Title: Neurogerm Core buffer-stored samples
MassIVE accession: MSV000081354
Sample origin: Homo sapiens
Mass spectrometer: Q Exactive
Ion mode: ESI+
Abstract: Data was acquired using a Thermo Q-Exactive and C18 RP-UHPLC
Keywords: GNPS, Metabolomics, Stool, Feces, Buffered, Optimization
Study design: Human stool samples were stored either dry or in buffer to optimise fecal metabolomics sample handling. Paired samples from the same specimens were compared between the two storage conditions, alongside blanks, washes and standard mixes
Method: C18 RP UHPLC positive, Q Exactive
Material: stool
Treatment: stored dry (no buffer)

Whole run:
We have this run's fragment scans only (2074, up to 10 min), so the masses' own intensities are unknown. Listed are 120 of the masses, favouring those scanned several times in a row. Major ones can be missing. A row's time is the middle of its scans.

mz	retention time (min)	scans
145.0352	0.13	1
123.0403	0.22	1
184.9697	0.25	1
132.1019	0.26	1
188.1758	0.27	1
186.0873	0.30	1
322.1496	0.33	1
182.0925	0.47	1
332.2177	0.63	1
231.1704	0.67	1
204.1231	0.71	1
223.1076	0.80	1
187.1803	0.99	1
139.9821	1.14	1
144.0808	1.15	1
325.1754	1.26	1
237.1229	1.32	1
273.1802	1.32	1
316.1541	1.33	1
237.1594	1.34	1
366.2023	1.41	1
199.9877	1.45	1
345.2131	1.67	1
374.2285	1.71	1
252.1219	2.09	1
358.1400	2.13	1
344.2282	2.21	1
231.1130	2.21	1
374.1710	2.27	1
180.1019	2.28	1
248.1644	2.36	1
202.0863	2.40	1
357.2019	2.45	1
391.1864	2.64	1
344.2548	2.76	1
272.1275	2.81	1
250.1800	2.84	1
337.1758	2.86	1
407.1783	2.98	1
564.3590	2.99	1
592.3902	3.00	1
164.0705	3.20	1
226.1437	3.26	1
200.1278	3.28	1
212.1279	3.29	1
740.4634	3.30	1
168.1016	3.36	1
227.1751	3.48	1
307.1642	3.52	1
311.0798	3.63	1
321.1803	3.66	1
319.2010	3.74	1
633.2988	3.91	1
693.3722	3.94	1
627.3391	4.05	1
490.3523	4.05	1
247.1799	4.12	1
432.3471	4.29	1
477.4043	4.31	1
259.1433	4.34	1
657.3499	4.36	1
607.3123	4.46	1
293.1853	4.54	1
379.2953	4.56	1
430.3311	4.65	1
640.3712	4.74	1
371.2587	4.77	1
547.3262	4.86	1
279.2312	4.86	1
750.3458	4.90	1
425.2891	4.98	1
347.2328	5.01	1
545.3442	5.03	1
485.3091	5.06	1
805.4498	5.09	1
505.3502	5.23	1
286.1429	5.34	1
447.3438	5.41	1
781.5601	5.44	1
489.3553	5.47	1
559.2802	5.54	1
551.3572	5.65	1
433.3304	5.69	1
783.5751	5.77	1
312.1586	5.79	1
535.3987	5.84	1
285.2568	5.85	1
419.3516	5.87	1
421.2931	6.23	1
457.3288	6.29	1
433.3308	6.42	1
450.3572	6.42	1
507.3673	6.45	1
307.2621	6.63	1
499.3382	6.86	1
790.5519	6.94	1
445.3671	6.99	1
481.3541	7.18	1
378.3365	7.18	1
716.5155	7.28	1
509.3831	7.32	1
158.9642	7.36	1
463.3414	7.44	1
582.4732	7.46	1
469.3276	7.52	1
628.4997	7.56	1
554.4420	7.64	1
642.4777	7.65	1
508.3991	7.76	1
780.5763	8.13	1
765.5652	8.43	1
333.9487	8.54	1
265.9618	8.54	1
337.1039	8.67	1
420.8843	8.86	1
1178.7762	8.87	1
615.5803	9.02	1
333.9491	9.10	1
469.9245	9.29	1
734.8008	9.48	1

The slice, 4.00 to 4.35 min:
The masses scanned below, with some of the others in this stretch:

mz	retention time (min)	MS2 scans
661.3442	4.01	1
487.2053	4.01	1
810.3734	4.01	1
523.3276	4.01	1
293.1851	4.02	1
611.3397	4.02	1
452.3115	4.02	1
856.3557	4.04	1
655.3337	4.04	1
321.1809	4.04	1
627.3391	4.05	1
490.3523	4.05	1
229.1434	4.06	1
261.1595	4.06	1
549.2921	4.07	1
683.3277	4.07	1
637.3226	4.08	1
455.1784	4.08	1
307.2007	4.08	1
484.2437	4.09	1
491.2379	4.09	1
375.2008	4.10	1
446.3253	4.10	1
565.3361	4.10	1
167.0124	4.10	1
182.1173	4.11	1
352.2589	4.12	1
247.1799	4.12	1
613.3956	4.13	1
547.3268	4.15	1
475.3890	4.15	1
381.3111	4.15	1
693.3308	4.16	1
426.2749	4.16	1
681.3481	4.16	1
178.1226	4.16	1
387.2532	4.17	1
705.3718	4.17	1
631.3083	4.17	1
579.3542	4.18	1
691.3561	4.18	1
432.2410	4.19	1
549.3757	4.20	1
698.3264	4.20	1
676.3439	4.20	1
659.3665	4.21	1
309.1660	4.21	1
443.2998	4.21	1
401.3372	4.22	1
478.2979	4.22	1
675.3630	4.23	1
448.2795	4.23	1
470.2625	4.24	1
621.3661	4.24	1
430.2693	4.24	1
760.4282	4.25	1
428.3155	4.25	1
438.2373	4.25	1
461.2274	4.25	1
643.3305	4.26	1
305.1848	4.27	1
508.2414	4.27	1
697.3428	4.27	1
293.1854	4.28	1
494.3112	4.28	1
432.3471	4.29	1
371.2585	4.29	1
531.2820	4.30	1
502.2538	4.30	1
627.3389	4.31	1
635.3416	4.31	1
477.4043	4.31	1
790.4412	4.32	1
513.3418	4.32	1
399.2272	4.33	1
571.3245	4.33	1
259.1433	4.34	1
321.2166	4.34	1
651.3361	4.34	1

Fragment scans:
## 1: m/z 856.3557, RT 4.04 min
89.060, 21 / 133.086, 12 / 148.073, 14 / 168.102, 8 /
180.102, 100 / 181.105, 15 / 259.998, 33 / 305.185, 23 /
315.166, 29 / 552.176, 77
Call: Low-mass fragments fit 89.060 C4H9O2+. No confident formula. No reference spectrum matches.

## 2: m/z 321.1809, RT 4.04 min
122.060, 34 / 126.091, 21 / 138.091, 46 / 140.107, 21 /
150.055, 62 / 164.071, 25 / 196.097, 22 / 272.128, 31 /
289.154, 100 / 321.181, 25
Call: Tentative composition C17H25N2O4+. Another ion of the same compound would help confirm this. Estimated probability 0.50.
Peak formulas, by exact mass: 321.181: C17H25N2O4+ (precursor); 289.154: C16H21N2O3+ (CH4O lost); 272.128: C16H18NO3+; 196.097: C10H14NO3+ (C7H11NO lost); 164.071: C9H10NO2+ (C8H15NO2 lost); 150.055: C8H8NO2+ (C9H17NO2 lost); 140.107: C8H14NO+ (C9H11NO3 lost); 138.091: C8H12NO+ (C9H13NO3 lost); 126.091: C7H12NO+ (C10H13NO3 lost); 122.060: C7H8NO+ (C10H17NO3 lost)

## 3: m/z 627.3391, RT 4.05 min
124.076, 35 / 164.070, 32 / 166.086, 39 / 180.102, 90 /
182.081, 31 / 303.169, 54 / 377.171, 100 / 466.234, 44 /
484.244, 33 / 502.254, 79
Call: Ion C33H47N4O8+, likely [M+H]+ of C33H46N4O8; structure open. Estimated probability 0.91. Likely class: Tetrapyrroles and derivatives.
Peak formulas, by exact mass: 502.254: C26H36N3O7+ (C7H11NO lost); 484.244: C26H34N3O6+ (C7H13NO2 lost); 466.234: C26H32N3O5+ (C7H15NO3 lost); 377.171: C19H25N2O6+; 303.169: C17H23N2O3+; 182.081: C9H12NO3+; 180.102: C10H14NO2+; 166.086: C9H12NO2+; 164.070: C9H10NO2+; 124.076: C7H10NO+

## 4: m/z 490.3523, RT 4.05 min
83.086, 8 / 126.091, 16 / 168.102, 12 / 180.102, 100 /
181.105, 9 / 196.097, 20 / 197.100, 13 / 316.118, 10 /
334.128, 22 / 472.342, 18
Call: Tentative composition C29H48NO5+. Estimated probability 0.88.
Peak formulas, by exact mass: 472.342: C29H46NO4+ (H2O lost); 196.097: C10H14NO3+; 180.102: C10H14NO2+; 168.102: C9H14NO2+; 126.091: C7H12NO+; 83.086: C6H11+

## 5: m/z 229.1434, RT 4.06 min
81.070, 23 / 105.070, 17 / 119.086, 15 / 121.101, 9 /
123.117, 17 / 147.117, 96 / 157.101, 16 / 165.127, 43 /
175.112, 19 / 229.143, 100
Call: Tentative: FA 12:2;O2 (C12H20O4, [M+H]+).
Peak formulas, by exact mass: 229.143: C12H21O4+ (precursor); 175.112: C12H15O+ (3 H2O lost); 165.127: C11H17O+ (CH2O2 + H2O lost); 157.101: C12H13+; 147.117: C11H15+; 123.117: C9H15+ (C3H6O4 lost); 121.101: C9H13+ (C3H8O4 lost); 119.086: C9H11+; 105.070: C8H9+; 81.070: C6H9+ (C6H12O4 lost)

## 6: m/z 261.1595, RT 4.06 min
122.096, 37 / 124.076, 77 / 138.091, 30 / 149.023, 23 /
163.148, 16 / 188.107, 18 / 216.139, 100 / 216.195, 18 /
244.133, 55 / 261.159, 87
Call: Composition C15H21N2O2+; not identified further. Estimated probability 0.99.
Peak formulas, by exact mass: 261.159: C15H21N2O2+ (precursor); 244.133: C15H18NO2+ (NH3 lost); 216.139: C14H18NO+ (CH3NO lost); 188.107: C12H14NO+ (C3H7NO lost); 163.148: C12H19+ (C3H2N2O2 lost); 138.091: C8H12NO+ (C7H9NO lost); 124.076: C7H10NO+ (C8H11NO lost); 122.096: C8H12N+ (C7H9NO2 lost)

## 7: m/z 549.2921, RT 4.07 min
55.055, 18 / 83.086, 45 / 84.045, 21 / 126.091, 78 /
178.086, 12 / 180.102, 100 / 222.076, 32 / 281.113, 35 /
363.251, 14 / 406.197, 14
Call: Low-mass fragments fit 126.091 C7H12NO+, 84.045 C4H6NO+, 83.086 C6H11+, 55.055 C4H7+. No confident formula. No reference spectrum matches.

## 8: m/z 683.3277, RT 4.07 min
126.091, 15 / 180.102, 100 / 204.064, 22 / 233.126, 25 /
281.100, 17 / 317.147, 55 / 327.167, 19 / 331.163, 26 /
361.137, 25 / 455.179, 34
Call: No confident formula. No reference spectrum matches.

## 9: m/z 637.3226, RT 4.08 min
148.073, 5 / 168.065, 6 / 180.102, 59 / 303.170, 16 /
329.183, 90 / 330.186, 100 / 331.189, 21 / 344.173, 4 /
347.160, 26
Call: Tentative composition C34H45N4O8+. Another ion of the same compound would help confirm this. Estimated probability 0.65.
Peak formulas, by exact mass: 347.160: C18H23N2O5+; 303.170: C17H23N2O3+; 180.102: C10H14NO2+; 168.065: C8H10NO3+

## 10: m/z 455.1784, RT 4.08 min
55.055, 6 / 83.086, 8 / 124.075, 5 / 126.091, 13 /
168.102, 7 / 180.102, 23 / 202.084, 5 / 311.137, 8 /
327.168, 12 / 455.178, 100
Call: Ion C22H28N2NaO7+, likely [M+Na]+ of C22H28N2O7; structure open. Estimated probability 0.78.
Peak formulas, by exact mass: 455.178: C22H28N2NaO7+ (precursor); 327.168: C17H24N2NaO3+ (C5H4O4 lost); 311.137: C16H20N2NaO3+ (C6H8O4 lost); 202.084: C10H13NNaO2+; 180.102: C10H14NO2+; 168.102: C9H14NO2+; 126.091: C7H12NO+; 124.075: C7H10NO+; 83.086: C6H11+; 55.055: C4H7+

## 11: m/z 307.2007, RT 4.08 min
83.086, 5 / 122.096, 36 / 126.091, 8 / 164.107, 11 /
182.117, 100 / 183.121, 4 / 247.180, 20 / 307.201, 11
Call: Tentative composition C17H27N2O3+. Estimated probability 0.51.
Peak formulas, by exact mass: 307.201: C17H27N2O3+ (precursor); 247.180: C15H23N2O+ (C2H4O2 lost); 182.117: C10H16NO2+ (C7H11NO lost); 164.107: C10H14NO+ (C7H13NO2 lost); 126.091: C7H12NO+ (C10H15NO2 lost); 122.096: C8H12N+ (C9H15NO3 lost); 83.086: C6H11+

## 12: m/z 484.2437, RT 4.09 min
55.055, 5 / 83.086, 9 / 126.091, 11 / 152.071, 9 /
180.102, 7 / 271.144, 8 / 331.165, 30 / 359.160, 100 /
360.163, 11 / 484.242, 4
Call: Composition C26H34N3O6+; not identified further. Estimated probability 0.98. Likely class: Tetrapyrroles and derivatives.
Peak formulas, by exact mass: 484.242: C26H34N3O6+ (precursor); 359.160: C19H23N2O5+ (C7H11NO lost); 331.165: C18H23N2O4+ (C8H11NO2 lost); 271.144: C16H19N2O2+; 180.102: C10H14NO2+; 152.071: C8H10NO2+; 126.091: C7H12NO+; 83.086: C6H11+; 55.055: C4H7+

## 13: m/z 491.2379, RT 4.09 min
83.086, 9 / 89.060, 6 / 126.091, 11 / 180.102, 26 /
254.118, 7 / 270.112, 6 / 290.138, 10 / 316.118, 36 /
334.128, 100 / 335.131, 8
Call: Low-mass fragments fit 126.091 C7H12NO+, 89.060 C4H9O2+, 83.086 C6H11+. No confident formula. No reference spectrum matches.

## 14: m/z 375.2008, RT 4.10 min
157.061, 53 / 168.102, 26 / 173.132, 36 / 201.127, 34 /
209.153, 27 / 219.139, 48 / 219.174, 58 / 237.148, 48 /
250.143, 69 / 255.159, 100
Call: Tentative composition C18H31O8+. Estimated probability 0.57.
Peak formulas, by exact mass: 255.159: C14H23O4+ (C4H8O4 lost); 237.148: C14H21O3+ (C4H10O5 lost); 219.174: C15H23O+ (C3H8O7 lost); 209.153: C13H21O2+ (C5H10O6 lost); 201.127: C14H17O+; 173.132: C13H17+

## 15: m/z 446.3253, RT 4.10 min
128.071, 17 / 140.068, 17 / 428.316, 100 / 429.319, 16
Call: Composition C27H44NO4+; not identified further. Estimated probability 1.00.
Peak formulas, by exact mass: 428.316: C27H42NO3+ (H2O lost); 128.071: C6H10NO2+

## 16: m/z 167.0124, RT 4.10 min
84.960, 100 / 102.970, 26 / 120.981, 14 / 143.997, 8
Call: Probably not a sample metabolite as such: calcium adduct ion, CaC5H7N2O2+. Estimated probability 0.89.

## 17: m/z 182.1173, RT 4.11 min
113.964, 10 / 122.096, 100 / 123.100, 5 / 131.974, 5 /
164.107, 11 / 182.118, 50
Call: Composition C10H16NO2+; not identified further. Estimated probability 1.00.
Peak formulas, by exact mass: 182.118: C10H16NO2+ (precursor); 164.107: C10H14NO+ (H2O lost); 122.096: C8H12N+ (C2H4O2 lost)

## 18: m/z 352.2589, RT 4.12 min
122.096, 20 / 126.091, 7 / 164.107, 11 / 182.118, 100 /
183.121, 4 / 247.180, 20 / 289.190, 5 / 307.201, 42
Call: Tentative composition C19H34N3O3+. Estimated probability 0.82.
Peak formulas, by exact mass: 307.201: C17H27N2O3+ (C2H7N lost); 289.190: C17H25N2O2+; 247.180: C15H23N2O+ (C4H11NO2 lost); 182.118: C10H16NO2+ (C9H18N2O lost); 164.107: C10H14NO+ (C9H20N2O2 lost); 126.091: C7H12NO+; 122.096: C8H12N+

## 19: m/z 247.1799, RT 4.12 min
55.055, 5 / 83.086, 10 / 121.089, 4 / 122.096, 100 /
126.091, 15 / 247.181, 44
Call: Composition C15H23N2O+; not identified further. Estimated probability 0.98.
Peak formulas, by exact mass: 247.181: C15H23N2O+ (precursor); 126.091: C7H12NO+ (C8H11N lost); 122.096: C8H12N+ (C7H11NO lost); 83.086: C6H11+ (C9H12N2O lost); 55.055: C4H7+ (C11H16N2O lost)

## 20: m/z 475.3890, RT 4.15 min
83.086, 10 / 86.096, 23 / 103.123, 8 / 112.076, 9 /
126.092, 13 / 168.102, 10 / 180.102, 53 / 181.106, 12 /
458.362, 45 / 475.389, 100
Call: Tentative composition C29H51N2O3+. Estimated probability 0.89.
Peak formulas, by exact mass: 475.389: C29H51N2O3+ (precursor); 458.362: C29H48NO3+ (NH3 lost); 180.102: C10H14NO2+; 168.102: C9H14NO2+; 126.092: C7H12NO+; 112.076: C6H10NO+; 103.123: C5H15N2+; 86.096: C5H12N+; 83.086: C6H11+

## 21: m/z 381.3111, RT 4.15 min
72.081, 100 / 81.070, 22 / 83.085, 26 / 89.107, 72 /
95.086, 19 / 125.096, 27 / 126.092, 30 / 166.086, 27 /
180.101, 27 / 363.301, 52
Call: Ion C22H41N2O3+, likely [M+H]+ of C22H40N2O3; structure open. Estimated probability 0.83.
Peak formulas, by exact mass: 363.301: C22H39N2O2+ (H2O lost); 180.101: C10H14NO2+; 166.086: C9H12NO2+; 126.092: C7H12NO+; 125.096: C8H13O+; 95.086: C7H11+; 89.107: C4H13N2+; 83.085: C6H11+; 81.070: C6H9+; 72.081: C4H10N+

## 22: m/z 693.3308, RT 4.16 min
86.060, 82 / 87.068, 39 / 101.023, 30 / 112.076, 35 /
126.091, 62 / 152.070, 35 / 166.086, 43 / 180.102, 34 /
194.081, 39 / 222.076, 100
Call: Low-mass fragments fit 126.091 C7H12NO+, 112.076 C6H10NO+, 101.023 C4H5O3+, 86.060 C4H8NO+. No confident formula. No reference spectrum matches.

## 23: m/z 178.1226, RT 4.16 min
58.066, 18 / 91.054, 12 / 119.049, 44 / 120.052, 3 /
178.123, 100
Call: Composition C11H16NO+; not identified further. Estimated probability 1.00. Likely class: Benzene and substituted derivatives.
Possible structures for C11H16NO [M]+ (probability): (3-formylphenyl)methyl-trimethylazanium, C[N+](C)(C)Cc1cccc(C=O)c1, p=0.34; (2-formylphenyl)methyl-trimethylazanium, C[N+](C)(C)Cc1ccccc1C=O, p=0.27; trimethyl(phenacyl)azanium, C[N+](C)(C)CC(=O)c1ccccc1, p=0.16; (4-formylphenyl)methyl-trimethylazanium, C[N+](C)(C)Cc1ccc(C=O)cc1, p=0.04; not listed, p=0.19
Peak formulas, by exact mass: 178.123: C11H16NO+ (precursor); 119.049: C8H7O+ (C3H9N lost); 91.054: C7H7+ (C4H9NO lost); 58.066: C3H8N+ (C8H8O lost)

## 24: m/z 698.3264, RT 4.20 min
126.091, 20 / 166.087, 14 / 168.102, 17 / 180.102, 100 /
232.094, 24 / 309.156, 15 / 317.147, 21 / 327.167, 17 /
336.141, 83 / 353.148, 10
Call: Low-mass fragments fit 126.091 C7H12NO+. No confident formula. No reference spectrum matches.

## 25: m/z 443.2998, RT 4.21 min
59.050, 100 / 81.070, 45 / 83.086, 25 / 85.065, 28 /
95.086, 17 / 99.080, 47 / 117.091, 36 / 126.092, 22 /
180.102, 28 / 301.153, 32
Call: Composition C24H43O7+; not identified further. Estimated probability 0.95.
Peak formulas, by exact mass: 117.091: C6H13O2+; 99.080: C6H11O+; 95.086: C7H11+; 85.065: C5H9O+; 83.086: C6H11+; 81.070: C6H9+; 59.050: C3H7O+

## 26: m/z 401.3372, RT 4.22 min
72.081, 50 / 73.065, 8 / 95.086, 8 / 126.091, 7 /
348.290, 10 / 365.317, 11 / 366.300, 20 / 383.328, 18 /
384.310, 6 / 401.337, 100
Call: Ion C22H45N2O4+, likely [M+H]+ of C22H44N2O4; structure open. Estimated probability 0.97.
Peak formulas, by exact mass: 401.337: C22H45N2O4+ (precursor); 384.310: C22H42NO4+ (NH3 lost); 383.328: C22H43N2O3+ (H2O lost); 366.300: C22H40NO3+ (H2O + NH3 lost); 365.317: C22H41N2O2+ (2 H2O lost); 348.290: C22H38NO2+ (2 H2O + NH3 lost); 126.091: C7H12NO+; 95.086: C7H11+; 73.065: C4H9O+; 72.081: C4H10N+

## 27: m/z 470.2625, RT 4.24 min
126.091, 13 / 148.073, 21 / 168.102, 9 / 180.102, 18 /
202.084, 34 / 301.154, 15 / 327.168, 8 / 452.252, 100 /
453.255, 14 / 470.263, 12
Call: Neutral losses: H2O to 452.252. Low-mass fragments fit 126.091 C7H12NO+. Tentative formulas, best first: C24H37N3NaO5+, score 0.30; C26H36N3O5+, score 0.14. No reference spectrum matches.

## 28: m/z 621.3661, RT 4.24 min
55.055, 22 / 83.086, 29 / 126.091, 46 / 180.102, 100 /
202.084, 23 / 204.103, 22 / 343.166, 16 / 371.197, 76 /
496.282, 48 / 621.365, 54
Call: Tentative composition C35H49N4O6+. Estimated probability 0.56.
Peak formulas, by exact mass: 621.365: C35H49N4O6+ (precursor); 496.282: C28H38N3O5+ (C7H11NO lost); 371.197: C21H27N2O4+; 343.166: C19H23N2O4+; 204.103: C12H14NO2+; 180.102: C10H14NO2+; 126.091: C7H12NO+; 83.086: C6H11+; 55.055: C4H7+

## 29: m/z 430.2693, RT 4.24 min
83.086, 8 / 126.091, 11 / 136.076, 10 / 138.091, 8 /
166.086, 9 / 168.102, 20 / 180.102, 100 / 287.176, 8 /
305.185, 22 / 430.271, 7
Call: Composition C24H36N3O4+; not identified further. Estimated probability 0.96.
Peak formulas, by exact mass: 430.271: C24H36N3O4+ (precursor); 305.185: C17H25N2O3+ (C7H11NO lost); 287.176: C17H23N2O2+ (C7H13NO2 lost); 180.102: C10H14NO2+; 168.102: C9H14NO2+; 166.086: C9H12NO2+; 138.091: C8H12NO+; 136.076: C8H10NO+; 126.091: C7H12NO+; 83.086: C6H11+

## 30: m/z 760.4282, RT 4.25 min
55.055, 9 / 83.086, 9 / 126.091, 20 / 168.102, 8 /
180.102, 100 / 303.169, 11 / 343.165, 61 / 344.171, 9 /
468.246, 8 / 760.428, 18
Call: Low-mass fragments fit 126.091 C7H12NO+, 83.086 C6H11+, 55.055 C4H7+. No confident formula. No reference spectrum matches.

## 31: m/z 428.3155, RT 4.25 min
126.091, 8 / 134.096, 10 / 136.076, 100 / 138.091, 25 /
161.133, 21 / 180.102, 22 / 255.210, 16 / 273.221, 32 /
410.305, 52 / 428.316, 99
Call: Composition C27H42NO3+; not identified further. Estimated probability 1.00. Likely class: Steroids and steroid derivatives.
Peak formulas, by exact mass: 428.316: C27H42NO3+ (precursor); 410.305: C27H40NO2+ (H2O lost); 273.221: C19H29O+ (C8H13NO2 lost); 255.210: C19H27+ (C8H15NO3 lost); 180.102: C10H14NO2+; 161.133: C12H17+; 138.091: C8H12NO+; 136.076: C8H10NO+; 134.096: C9H12N+; 126.091: C7H12NO+

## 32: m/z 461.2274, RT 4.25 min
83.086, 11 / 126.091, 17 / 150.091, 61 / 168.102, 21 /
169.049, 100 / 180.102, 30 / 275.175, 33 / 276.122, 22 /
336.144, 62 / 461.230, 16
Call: Low-mass fragments fit 150.091 C9H12NO+, 83.086 C6H11+. Tentative formulas, best first: C24H33N2O7+, score 0.39. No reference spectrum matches.

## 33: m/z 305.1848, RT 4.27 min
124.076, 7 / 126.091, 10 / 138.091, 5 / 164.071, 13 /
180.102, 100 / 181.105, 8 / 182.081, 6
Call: Composition C17H25N2O3+; not identified further. May be an in-source fragment. Estimated probability 0.90.
Peak formulas, by exact mass: 182.081: C9H12NO3+ (C8H13N lost); 180.102: C10H14NO2+ (C7H11NO lost); 164.071: C9H10NO2+ (C8H15NO lost); 138.091: C8H12NO+ (C9H13NO2 lost); 126.091: C7H12NO+ (C10H13NO2 lost); 124.076: C7H10NO+ (C10H15NO2 lost)

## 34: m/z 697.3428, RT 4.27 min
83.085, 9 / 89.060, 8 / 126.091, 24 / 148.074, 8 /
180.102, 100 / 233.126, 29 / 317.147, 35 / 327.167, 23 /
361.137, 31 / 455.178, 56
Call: Tentative composition C36H49N4O10+. Estimated probability 0.51.
Peak formulas, by exact mass: 455.178: C19H27N4O9+; 327.167: C14H23N4O5+; 180.102: C10H14NO2+; 126.091: C7H12NO+; 83.085: C6H11+

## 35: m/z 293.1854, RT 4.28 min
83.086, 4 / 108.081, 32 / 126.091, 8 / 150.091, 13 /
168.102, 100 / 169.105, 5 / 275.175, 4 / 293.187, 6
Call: Composition C16H25N2O3+; not identified further. Estimated probability 0.98.
Peak formulas, by exact mass: 293.187: C16H25N2O3+ (precursor); 275.175: C16H23N2O2+ (H2O lost); 168.102: C9H14NO2+ (C7H11NO lost); 150.091: C9H12NO+ (C7H13NO2 lost); 126.091: C7H12NO+ (C9H13NO2 lost); 108.081: C7H10N+ (C9H15NO3 lost); 83.086: C6H11+

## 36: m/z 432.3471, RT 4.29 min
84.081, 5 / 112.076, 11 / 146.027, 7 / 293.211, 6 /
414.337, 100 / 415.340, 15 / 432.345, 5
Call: [M+H]+ of C27H45NO3; a weak lead is CC1CNC2C(C)C3C(CC4C5CCC6CC(O)CCC6(C)C5CCC43C)OC2(O)C1 or something close to it. Estimated probability 0.51.
Possible structures for C27H45NO3 [M+H]+ (probability): CC1CNC2C(C)C3C(CC4C5CCC6CC(O)CCC6(C)C5CCC43C)OC2(O)C1, p=0.35; CC1CNC2(CC1O)OC1CC3C4CCC5CC(O)CCC5(C)C4CCC3(C)C1C2C, p=0.06; Peimine, CC1CCC2N(C1)CC1C3CC4C(CC(O)C5CC(O)CCC54C)C3CCC1C2(C)O, p=0.03; not listed, p=0.56
Peak formulas, by exact mass: 432.345: C27H46NO3+ (precursor); 414.337: C27H44NO2+ (H2O lost); 293.211: C18H29O3+ (C9H17N lost); 112.076: C6H10NO+; 84.081: C5H10N+

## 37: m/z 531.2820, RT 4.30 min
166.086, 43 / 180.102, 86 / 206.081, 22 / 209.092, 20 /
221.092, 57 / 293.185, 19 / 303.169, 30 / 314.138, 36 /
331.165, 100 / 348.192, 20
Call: Tentative formulas, best first: C32H39N2O5+, score 0.15; C27H39N4O7+, score 0.11. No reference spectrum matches.

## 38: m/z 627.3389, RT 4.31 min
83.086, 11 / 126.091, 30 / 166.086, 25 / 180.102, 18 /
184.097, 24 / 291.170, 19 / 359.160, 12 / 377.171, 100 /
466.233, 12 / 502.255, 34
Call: Ion C33H47N4O8+, likely [M+H]+ of C33H46N4O8; structure open. Estimated probability 0.94. Likely class: Tetrapyrroles and derivatives.
Peak formulas, by exact mass: 502.255: C26H36N3O7+ (C7H11NO lost); 466.233: C26H32N3O5+ (C7H15NO3 lost); 377.171: C19H25N2O6+; 359.160: C19H23N2O5+; 291.170: C16H23N2O3+; 184.097: C9H14NO3+; 180.102: C10H14NO2+; 166.086: C9H12NO2+; 126.091: C7H12NO+; 83.086: C6H11+

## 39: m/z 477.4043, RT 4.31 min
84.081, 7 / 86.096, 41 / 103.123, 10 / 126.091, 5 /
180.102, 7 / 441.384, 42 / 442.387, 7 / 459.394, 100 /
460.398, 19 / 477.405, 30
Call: Ion C29H53N2O3+, likely [M+H]+ of C29H52N2O3; structure open. Estimated probability 0.94. Likely class: Steroids and steroid derivatives.
Possible structures for C29H52N2O3 [M+H]+ (probability): CC(CCC(=O)NCCCCCN)C1CCC2C3CCC4CC(O)CCC4(C)C3CC(O)C12C (in silico), p=0.11; not listed, p=0.89
Peak formulas, by exact mass: 477.405: C29H53N2O3+ (precursor); 459.394: C29H51N2O2+ (H2O lost); 441.384: C29H49N2O+ (2 H2O lost); 180.102: C10H14NO2+; 126.091: C7H12NO+; 103.123: C5H15N2+; 86.096: C5H12N+; 84.081: C5H10N+

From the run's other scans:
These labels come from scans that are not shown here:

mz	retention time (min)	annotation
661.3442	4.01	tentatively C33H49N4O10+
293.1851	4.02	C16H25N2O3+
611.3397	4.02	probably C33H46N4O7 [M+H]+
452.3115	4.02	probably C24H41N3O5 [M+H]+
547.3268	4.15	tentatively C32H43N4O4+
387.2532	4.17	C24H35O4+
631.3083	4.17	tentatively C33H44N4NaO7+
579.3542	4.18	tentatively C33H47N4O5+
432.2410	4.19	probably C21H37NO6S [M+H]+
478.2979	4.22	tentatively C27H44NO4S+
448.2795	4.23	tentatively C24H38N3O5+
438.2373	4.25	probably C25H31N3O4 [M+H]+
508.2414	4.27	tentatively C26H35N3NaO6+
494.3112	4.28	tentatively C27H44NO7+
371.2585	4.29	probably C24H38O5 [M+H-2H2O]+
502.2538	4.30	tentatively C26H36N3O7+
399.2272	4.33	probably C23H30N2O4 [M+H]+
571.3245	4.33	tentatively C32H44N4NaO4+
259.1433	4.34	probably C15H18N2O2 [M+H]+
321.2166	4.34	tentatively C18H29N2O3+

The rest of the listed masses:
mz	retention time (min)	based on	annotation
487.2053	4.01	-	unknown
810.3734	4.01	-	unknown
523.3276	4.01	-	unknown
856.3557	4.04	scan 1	unknown
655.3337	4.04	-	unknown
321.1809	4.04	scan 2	tentatively C17H25N2O4+
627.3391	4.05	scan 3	probably C33H46N4O8 [M+H]+
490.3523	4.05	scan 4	tentatively C29H48NO5+
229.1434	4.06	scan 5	tentatively FA 12:2;O2 or an isomer, C12H20O4 [M+H]+
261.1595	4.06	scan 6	C15H21N2O2+
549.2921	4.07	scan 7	unknown
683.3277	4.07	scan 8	unknown
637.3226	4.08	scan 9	tentatively C34H45N4O8+
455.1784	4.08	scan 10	probably C22H28N2O7 [M+Na]+
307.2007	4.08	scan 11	tentatively C17H27N2O3+
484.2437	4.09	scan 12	C26H34N3O6+
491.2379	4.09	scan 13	unknown
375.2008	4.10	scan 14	tentatively C18H31O8+
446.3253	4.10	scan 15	C27H44NO4+
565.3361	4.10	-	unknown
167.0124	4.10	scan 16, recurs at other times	probably a calcium adduct ion (perhaps background, or a peak's tail)
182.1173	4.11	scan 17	C10H16NO2+
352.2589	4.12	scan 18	tentatively C19H34N3O3+
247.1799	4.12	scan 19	C15H23N2O+
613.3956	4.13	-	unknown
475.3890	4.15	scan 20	tentatively C29H51N2O3+
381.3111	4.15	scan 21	probably C22H40N2O3 [M+H]+
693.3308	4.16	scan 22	unknown
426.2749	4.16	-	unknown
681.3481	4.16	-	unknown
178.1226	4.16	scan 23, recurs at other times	C11H16NO+ (perhaps background, or a peak's tail)
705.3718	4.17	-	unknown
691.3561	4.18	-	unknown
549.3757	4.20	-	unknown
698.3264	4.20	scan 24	unknown
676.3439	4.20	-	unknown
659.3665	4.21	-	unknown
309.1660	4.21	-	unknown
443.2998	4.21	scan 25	C24H43O7+
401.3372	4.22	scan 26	probably C22H44N2O4 [M+H]+
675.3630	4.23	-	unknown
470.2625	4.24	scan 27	unknown
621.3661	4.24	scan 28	tentatively C35H49N4O6+
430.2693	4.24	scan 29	C24H36N3O4+
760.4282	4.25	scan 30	unknown
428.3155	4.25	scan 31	C27H42NO3+
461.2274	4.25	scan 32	unknown
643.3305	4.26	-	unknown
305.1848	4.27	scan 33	probably C17H25N2O3+
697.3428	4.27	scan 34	tentatively C36H49N4O10+
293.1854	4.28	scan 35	C16H25N2O3+
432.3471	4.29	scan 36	tentatively CC1CNC2C(C)C3C(CC4C5CCC6CC(O)CCC6(C)C5CCC43C)OC2(O)C1 or an isomer, C27H45NO3 [M+H]+
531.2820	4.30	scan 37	unknown
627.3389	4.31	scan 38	probably C33H46N4O8 [M+H]+
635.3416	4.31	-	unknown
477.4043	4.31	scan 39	probably C29H52N2O3 [M+H]+
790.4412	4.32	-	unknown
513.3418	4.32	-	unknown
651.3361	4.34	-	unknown